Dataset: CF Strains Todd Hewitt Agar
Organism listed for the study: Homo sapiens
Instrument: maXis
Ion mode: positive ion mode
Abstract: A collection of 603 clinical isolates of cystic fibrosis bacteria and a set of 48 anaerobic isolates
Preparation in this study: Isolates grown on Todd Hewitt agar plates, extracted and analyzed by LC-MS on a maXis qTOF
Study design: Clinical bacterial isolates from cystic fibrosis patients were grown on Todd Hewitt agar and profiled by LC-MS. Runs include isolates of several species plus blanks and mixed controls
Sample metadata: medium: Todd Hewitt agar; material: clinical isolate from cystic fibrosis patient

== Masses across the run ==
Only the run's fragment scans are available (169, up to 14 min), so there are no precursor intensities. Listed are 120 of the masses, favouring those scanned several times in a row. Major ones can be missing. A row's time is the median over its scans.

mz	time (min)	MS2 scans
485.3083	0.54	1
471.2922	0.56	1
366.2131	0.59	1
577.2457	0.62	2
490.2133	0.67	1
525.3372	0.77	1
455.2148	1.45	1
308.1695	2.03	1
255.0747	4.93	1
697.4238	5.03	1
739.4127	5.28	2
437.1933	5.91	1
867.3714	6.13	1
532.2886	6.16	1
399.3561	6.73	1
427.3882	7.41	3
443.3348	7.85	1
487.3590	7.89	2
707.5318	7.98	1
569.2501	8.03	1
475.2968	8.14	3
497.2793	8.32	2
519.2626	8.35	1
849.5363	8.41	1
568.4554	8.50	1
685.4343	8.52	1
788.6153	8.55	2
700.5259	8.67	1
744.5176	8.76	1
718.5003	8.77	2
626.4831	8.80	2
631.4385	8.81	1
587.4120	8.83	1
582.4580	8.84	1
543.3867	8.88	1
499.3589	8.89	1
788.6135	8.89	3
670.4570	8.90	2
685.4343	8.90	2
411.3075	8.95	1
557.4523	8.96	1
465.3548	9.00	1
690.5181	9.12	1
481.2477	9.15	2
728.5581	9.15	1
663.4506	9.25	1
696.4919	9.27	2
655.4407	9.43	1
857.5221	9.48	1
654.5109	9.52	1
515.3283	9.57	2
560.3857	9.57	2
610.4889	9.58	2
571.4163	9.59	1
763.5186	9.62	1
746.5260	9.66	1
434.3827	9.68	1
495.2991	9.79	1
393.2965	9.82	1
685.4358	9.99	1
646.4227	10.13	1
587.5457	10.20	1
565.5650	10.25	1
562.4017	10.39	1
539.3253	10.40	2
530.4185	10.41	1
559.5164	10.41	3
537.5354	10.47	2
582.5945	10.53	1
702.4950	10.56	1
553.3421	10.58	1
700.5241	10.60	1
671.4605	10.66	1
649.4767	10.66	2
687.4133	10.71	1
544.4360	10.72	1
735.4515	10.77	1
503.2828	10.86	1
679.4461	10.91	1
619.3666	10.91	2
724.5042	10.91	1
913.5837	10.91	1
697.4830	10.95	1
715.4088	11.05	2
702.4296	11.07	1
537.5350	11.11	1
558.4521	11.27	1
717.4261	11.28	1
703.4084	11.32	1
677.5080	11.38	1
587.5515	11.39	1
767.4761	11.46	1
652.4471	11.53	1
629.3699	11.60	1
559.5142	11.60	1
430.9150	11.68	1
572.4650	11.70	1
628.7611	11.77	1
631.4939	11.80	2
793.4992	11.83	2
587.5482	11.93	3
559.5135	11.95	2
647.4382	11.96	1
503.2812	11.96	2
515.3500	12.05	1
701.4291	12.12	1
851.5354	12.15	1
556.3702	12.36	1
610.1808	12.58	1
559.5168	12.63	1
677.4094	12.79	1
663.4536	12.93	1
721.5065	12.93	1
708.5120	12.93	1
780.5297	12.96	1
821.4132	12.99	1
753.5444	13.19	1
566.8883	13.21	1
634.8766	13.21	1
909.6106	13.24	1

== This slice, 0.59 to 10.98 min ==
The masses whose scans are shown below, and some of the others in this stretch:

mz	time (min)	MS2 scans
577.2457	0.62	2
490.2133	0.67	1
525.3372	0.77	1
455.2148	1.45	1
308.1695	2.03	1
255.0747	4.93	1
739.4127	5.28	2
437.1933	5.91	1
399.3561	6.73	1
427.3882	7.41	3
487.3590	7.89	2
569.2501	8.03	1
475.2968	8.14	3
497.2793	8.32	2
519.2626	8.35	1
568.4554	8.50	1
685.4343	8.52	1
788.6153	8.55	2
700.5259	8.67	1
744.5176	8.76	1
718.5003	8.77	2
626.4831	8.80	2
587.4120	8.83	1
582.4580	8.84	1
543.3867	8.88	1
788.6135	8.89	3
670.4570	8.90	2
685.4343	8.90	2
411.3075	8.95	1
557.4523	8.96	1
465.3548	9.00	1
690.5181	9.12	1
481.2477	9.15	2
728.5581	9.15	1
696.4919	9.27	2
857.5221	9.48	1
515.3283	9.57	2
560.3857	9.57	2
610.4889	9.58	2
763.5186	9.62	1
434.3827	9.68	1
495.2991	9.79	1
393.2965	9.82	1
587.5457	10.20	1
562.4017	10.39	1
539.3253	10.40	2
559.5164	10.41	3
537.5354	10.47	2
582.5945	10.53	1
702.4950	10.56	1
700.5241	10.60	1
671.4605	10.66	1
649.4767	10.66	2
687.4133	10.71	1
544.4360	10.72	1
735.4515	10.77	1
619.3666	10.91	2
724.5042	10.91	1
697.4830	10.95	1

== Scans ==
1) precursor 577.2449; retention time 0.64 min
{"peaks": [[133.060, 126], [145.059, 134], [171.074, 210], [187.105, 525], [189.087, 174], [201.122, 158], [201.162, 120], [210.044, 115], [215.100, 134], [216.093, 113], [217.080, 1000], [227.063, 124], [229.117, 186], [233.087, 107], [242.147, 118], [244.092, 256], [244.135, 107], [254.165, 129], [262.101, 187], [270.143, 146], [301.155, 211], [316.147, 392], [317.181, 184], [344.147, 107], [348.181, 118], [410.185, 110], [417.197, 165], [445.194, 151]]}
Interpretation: Likely formula C22H36N6O12 ([M+H]+, ion C22H37N6O12+). A better scan would help confirm this.
Annotated peaks:
- 133.060 = C4H9N2O3+
- 201.122 = C9H17N2O3+
- 201.162 = C15H21+
- 217.080 = C8H13N2O5+
- 233.087 = C7H13N4O5+
- 242.147 = C6H20N5O5+
- 244.092 = C9H14N3O5+
- 254.165 = C16H20N3+
- 270.143 = C12H20N3O4+
- 317.181 = C13H25N4O5+
- 410.185 = C14H28N5O9+
- 445.194 = C18H29N4O9+

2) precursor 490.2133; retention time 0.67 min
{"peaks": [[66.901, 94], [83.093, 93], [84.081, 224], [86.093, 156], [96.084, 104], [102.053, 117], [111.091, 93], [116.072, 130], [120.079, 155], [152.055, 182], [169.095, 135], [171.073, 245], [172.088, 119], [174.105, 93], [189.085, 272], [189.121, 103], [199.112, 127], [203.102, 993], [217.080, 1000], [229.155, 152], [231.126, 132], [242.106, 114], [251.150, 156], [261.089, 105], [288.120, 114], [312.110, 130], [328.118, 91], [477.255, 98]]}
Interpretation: Low-mass fragments fit 111.091 C6H11N2+, 84.081 C5H10N+. Commonly read as 84.081 (lysine or pipecolate immonium), though other structures fit. No formula scored well. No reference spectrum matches.

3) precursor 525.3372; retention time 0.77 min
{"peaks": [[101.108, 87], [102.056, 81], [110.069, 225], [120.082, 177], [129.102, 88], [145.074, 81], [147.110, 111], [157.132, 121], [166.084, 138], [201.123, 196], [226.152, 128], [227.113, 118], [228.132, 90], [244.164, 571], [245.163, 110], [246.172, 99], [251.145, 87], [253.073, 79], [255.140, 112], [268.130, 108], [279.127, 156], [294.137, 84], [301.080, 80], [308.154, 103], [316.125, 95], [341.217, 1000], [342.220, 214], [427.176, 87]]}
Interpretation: Low-mass fragments fit 101.108 C5H13N2+. No formula scored well. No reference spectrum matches.

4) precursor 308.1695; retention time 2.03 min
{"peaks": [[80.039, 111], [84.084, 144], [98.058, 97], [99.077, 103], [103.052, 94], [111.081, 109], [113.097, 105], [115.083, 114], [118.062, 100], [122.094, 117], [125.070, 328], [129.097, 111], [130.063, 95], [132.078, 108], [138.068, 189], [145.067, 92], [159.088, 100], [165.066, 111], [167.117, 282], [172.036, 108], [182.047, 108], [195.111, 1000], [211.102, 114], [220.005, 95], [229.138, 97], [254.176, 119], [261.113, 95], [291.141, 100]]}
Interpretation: Tentative composition C13H26NO7+. The call may need more than this one scan. Much of the strong signal is not assigned to this ion.

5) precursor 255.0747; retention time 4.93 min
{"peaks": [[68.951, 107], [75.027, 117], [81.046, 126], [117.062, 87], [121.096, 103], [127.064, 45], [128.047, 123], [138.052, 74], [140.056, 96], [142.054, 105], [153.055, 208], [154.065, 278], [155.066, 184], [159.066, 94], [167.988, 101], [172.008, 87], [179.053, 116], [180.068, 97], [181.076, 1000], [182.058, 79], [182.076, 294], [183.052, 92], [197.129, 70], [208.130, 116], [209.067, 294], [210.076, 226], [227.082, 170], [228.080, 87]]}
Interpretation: Tentative composition C14H11N2O3+.

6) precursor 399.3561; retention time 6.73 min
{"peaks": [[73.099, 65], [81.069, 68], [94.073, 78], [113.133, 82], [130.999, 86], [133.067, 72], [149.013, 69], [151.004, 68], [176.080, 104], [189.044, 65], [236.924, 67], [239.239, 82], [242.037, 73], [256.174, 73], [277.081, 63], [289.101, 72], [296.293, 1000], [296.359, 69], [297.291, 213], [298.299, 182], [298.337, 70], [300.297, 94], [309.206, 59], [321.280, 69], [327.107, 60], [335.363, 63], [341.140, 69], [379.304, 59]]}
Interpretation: Likely formula C23H46N2O3 ([M+H]+, ion C23H47N2O3+). Likely class: Carboxylic acids and derivatives.
Candidates for C23H46N2O3 [M+H]+, with the chance of each:
- pendecamaine, CCCCCCCCCCCCCCCC(=O)NCCC[N+](C)(C)CC(=O)[O-], p=0.50
- other, p=0.50
Annotated peaks:
- 81.069 = C6H9+
- 113.133 = C8H17+
- 296.293 = C19H38NO+
- 297.291 = C18H37N2O+
- 321.280 = C21H37O2+

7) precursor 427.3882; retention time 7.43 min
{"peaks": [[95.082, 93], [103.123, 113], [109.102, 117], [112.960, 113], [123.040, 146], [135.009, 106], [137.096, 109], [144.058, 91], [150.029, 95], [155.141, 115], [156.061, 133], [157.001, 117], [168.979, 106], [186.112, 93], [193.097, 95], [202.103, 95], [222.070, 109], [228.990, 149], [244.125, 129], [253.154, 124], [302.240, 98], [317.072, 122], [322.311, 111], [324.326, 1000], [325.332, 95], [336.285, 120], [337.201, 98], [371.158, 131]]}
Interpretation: Tentative composition C25H51N2O3+. Much of the strong signal is not assigned to this ion.

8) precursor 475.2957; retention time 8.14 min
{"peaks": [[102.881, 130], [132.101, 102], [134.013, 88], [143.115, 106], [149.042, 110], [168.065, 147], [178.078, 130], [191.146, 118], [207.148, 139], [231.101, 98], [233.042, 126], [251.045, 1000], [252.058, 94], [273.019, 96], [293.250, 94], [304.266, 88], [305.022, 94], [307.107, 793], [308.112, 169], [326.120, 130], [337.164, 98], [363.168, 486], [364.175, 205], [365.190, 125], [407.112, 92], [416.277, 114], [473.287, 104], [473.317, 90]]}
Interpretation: Tentative composition C28H44O4P+.
Candidates for C28H43O4P [M+H]+, with the chance of each:
- CC(C)(C)CC(C)(C)c1ccc(OP(=O)(O)Oc2ccc(C(C)(C)CC(C)(C)C)cc2)cc1, p=0.29
- bis(4-tert-butylphenyl) 2-ethylhexyl phosphate, CCCCC(CC)COP(=O)(Oc1ccc(C(C)(C)C)cc1)Oc1ccc(C(C)(C)C)cc1, p=0.11
- bis(2,4-ditert-butylphenyl) hydrogen phosphate, CC(C)(C)c1ccc(OP(=O)(O)Oc2ccc(C(C)(C)C)cc2C(C)(C)C)c(C(C)(C)C)c1, p=0.03
- other, p=0.57
Annotated peaks:
- 251.045 = C12H12O4P+
- 307.107 = C16H20O4P+
- 363.168 = C20H28O4P+

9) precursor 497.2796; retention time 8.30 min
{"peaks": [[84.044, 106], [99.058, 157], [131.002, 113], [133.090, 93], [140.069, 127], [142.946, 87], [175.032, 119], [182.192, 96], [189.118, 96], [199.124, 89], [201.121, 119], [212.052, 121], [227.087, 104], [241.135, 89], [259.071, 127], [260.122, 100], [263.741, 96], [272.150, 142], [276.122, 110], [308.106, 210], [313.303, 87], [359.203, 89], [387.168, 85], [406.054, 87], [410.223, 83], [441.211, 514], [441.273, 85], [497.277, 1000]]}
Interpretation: Tentative composition C28H43NaO4P+. This ion alone may not settle the call.

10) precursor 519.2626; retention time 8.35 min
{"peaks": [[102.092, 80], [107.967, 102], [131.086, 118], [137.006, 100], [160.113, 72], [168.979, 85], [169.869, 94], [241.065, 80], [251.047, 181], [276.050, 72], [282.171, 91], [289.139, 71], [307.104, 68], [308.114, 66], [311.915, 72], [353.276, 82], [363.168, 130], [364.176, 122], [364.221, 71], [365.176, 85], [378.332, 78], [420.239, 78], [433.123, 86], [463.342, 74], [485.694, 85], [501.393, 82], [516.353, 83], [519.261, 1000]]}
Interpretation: Low-mass fragments fit 131.086 C10H11+, 102.092 C5H12NO+. No formula scored well. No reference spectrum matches.

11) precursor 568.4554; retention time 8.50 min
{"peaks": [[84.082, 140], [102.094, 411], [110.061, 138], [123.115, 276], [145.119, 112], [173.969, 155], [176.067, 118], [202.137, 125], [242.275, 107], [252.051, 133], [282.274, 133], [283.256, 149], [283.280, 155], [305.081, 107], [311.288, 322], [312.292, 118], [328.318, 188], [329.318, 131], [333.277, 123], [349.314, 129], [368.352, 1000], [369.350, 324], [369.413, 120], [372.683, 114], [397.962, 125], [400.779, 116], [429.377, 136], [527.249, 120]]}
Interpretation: Tentative composition C33H62NO6+. A better scan would help confirm this.

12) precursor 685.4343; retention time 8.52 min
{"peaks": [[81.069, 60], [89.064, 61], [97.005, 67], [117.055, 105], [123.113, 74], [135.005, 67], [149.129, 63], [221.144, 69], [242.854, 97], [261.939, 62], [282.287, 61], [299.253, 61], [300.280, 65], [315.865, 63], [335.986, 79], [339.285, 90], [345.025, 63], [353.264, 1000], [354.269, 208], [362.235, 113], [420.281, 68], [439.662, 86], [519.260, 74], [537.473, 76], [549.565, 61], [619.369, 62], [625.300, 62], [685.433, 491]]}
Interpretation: Tentative composition C42H63NaO4P+. This ion alone may not settle the call.

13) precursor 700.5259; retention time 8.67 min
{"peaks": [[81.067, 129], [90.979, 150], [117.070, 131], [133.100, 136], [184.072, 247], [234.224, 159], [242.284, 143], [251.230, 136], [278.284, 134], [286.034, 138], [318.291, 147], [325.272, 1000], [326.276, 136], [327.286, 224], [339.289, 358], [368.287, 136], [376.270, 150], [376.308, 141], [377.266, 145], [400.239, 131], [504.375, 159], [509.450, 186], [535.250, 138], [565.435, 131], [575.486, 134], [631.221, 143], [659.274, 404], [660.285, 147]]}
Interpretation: Tentative composition C39H75NO7P+.

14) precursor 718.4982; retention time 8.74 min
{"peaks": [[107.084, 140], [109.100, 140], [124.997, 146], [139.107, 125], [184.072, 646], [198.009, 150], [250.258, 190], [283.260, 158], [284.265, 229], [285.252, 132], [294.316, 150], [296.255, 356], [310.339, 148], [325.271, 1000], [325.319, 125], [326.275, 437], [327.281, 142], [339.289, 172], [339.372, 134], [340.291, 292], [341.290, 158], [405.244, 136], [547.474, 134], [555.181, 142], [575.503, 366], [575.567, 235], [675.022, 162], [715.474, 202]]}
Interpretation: Tentative composition C38H73NO9P+. A better scan would help confirm this.
Annotated peaks:
- 107.084 = C8H11+
- 109.100 = C8H13+
- 184.072 = C5H15NO4P+
- 294.316 = C20H40N+
- 325.271 = C20H37O3+
- 339.289 = C21H39O3+
- 547.474 = C35H63O4+
- 575.503 = C37H67O4+

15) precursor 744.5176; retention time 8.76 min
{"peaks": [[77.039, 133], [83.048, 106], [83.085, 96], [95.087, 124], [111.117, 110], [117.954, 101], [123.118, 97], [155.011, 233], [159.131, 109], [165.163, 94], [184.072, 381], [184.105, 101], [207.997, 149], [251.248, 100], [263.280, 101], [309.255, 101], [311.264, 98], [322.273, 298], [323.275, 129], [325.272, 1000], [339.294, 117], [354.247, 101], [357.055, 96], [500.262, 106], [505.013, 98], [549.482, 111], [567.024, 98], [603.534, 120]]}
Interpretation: Likely formula C40H76NO10P ([M+H-H2O]+, ion C40H75NO9P+). Likely class: Glycerophospholipids.
Annotated peaks:
- 77.039 = C6H5+
- 83.048 = C5H7O+
- 83.085 = C6H11+
- 111.117 = C8H15+
- 165.163 = C12H21+
- 184.072 = C5H15NO4P+
- 322.273 = C20H36NO2+
- 325.272 = C20H37O3+
- 603.534 = C39H71O4+

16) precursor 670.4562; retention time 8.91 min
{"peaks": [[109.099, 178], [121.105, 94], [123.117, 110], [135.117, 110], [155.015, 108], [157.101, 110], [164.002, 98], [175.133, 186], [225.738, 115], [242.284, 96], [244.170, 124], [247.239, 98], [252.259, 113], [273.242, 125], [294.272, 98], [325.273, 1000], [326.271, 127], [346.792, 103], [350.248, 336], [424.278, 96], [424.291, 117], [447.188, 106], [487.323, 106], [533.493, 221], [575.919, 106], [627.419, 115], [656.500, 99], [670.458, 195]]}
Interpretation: Low-mass fragments fit 157.101 C12H13+, 135.117 C10H15+, 123.117 C9H15+. No formula scored well. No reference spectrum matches.

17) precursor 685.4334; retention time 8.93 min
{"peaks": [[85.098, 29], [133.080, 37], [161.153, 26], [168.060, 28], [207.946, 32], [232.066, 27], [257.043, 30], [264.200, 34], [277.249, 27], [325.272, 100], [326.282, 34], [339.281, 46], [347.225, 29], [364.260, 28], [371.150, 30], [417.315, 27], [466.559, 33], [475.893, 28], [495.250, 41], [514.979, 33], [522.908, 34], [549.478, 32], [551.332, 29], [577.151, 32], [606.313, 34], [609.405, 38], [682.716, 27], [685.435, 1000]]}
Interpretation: Tentative composition C42H63NaO4P+. This ion alone may not settle the call.

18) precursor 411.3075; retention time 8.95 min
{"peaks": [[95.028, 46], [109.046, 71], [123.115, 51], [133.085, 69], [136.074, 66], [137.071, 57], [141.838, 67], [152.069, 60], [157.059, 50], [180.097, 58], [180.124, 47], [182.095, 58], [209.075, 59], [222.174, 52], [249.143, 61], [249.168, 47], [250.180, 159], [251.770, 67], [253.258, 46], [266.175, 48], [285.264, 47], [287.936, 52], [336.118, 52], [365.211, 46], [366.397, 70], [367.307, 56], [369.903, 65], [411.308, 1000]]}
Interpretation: Tentative composition C22H44NaO5+. This ion alone may not settle the call.

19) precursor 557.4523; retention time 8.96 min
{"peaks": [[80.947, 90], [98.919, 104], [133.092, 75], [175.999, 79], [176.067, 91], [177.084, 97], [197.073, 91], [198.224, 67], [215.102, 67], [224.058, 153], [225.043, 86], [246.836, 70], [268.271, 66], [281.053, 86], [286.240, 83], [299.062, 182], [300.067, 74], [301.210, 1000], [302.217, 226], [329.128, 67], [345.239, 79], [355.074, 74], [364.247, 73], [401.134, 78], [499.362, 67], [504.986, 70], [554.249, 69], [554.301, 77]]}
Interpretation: Tentative composition C31H61N2O6+.
Annotated peaks:
- 215.102 = C9H15N2O4+
- 301.210 = C15H29N2O4+
- 345.239 = C17H33N2O5+

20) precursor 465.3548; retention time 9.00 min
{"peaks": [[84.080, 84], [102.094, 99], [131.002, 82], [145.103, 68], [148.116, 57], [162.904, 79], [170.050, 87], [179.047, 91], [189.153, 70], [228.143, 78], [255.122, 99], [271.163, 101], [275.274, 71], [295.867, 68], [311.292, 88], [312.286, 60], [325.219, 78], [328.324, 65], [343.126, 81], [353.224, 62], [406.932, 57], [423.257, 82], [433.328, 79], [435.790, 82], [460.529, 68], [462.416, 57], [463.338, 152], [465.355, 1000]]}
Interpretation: Mass differences fit CH4O to 433.328. Low-mass fragments fit 84.080 C5H10N+. Commonly read as 84.080 (lysine or pipecolate immonium), though other structures fit. No formula scored well. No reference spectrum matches.

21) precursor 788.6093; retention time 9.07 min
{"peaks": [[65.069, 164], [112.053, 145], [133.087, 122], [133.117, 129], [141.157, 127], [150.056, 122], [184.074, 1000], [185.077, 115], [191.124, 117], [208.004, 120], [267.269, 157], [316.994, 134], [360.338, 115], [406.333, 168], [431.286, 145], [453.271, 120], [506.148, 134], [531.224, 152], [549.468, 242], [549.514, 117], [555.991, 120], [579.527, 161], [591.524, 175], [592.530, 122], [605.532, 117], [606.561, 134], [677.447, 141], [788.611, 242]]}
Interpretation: Tentative composition C44H87NO8P+. A better scan would help confirm this.

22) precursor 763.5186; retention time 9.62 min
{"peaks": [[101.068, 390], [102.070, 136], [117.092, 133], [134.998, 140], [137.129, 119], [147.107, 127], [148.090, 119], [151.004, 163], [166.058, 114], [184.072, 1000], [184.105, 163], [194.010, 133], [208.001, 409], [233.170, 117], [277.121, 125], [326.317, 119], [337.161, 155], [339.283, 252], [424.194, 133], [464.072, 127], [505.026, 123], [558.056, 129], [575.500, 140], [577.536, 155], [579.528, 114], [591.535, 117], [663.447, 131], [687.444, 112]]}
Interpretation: Low-mass fragments fit 117.092 C6H13O2+. No formula scored well. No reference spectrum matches.

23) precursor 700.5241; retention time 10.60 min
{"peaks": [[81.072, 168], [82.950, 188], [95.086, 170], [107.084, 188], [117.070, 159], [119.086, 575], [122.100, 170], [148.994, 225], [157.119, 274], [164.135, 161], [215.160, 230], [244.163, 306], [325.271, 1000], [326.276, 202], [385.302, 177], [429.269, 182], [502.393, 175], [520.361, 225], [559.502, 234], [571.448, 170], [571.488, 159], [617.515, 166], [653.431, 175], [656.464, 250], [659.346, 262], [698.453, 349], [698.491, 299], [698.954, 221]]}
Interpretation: Tentative composition C39H75NO7P+. A better scan would help confirm this.

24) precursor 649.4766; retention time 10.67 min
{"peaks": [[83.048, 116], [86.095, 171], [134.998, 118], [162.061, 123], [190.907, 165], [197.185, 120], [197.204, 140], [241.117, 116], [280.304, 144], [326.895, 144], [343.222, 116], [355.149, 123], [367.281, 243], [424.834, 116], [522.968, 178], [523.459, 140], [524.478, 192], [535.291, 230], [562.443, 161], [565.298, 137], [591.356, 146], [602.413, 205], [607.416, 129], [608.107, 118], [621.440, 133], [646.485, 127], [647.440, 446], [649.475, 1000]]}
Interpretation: Mass differences fit C2H4 to 621.440. Low-mass fragments fit 86.095 C5H12N+. Commonly read as 86.095 (leucine or isoleucine immonium), though other structures fit. No formula scored well. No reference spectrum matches.

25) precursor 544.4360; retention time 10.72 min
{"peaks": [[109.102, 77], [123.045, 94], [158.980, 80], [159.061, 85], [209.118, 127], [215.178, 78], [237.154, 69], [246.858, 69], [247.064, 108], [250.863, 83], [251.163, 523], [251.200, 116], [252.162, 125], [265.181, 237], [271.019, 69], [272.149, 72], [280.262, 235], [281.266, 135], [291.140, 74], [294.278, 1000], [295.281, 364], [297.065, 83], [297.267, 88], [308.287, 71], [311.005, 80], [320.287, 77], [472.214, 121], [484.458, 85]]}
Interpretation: Low-mass fragments fit 123.045 C7H7O2+, 109.102 C8H13+. No formula scored well. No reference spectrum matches.

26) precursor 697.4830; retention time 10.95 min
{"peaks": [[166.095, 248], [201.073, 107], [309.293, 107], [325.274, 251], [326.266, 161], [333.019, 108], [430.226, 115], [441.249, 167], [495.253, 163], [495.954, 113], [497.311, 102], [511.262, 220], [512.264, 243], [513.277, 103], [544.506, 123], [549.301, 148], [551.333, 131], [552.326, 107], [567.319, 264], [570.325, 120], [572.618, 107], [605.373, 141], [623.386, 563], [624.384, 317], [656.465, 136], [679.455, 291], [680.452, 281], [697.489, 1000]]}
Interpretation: Mass differences fit NH3 to 680.452. No formula scored well. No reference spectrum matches.

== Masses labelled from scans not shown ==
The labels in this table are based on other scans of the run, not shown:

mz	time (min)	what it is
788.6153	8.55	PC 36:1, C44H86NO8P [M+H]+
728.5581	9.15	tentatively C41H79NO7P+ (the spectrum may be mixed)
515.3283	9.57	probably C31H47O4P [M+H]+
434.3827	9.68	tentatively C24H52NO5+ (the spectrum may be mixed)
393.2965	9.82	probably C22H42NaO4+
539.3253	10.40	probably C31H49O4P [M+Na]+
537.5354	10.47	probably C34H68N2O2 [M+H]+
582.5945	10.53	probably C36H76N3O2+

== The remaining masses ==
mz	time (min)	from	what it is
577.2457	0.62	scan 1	probably C22H36N6O12 [M+H]+
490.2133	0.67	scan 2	unknown
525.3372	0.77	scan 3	unknown
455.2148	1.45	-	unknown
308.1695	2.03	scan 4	tentatively C13H26NO7+ (the spectrum may be mixed)
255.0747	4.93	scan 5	tentatively C14H11N2O3+
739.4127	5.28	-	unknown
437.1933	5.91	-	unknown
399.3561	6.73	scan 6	probably C23H46N2O3 [M+H]+
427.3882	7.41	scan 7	tentatively C25H51N2O3+ (the spectrum may be mixed)
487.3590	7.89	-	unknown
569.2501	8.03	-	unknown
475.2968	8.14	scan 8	tentatively C28H44O4P+
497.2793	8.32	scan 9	tentatively C28H43NaO4P+
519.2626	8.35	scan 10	unknown
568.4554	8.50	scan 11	tentatively C33H62NO6+
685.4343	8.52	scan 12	tentatively C42H63NaO4P+
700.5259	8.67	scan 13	tentatively C39H75NO7P+
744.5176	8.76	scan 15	probably C40H76NO10P [M+H-H2O]+
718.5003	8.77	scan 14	tentatively C38H73NO9P+
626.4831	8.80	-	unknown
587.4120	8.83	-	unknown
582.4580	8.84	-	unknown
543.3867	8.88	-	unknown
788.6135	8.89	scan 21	tentatively C44H87NO8P+
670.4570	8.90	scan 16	unknown
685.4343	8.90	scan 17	tentatively C42H63NaO4P+
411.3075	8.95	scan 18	tentatively C22H44NaO5+
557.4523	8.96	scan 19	tentatively C31H61N2O6+
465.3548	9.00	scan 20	unknown
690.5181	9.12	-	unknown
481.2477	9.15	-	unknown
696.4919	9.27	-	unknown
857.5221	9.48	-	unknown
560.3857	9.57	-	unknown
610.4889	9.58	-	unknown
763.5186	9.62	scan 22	unknown
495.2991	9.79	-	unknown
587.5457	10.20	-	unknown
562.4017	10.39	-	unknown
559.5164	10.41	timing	probably [M+Na]+ of the molecule that gives 537.5354 (C34H68N2O2)
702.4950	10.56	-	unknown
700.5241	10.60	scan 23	tentatively C39H75NO7P+
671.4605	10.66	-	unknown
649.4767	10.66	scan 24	unknown
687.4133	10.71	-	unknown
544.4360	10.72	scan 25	unknown
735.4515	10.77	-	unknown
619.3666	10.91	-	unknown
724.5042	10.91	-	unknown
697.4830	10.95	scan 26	unknown

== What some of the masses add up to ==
- At 10.47 min, 2 masses probably come from one molecule, C34H68N2O2: 537.5354 [M+H]+ and 559.5164 [M+Na]+.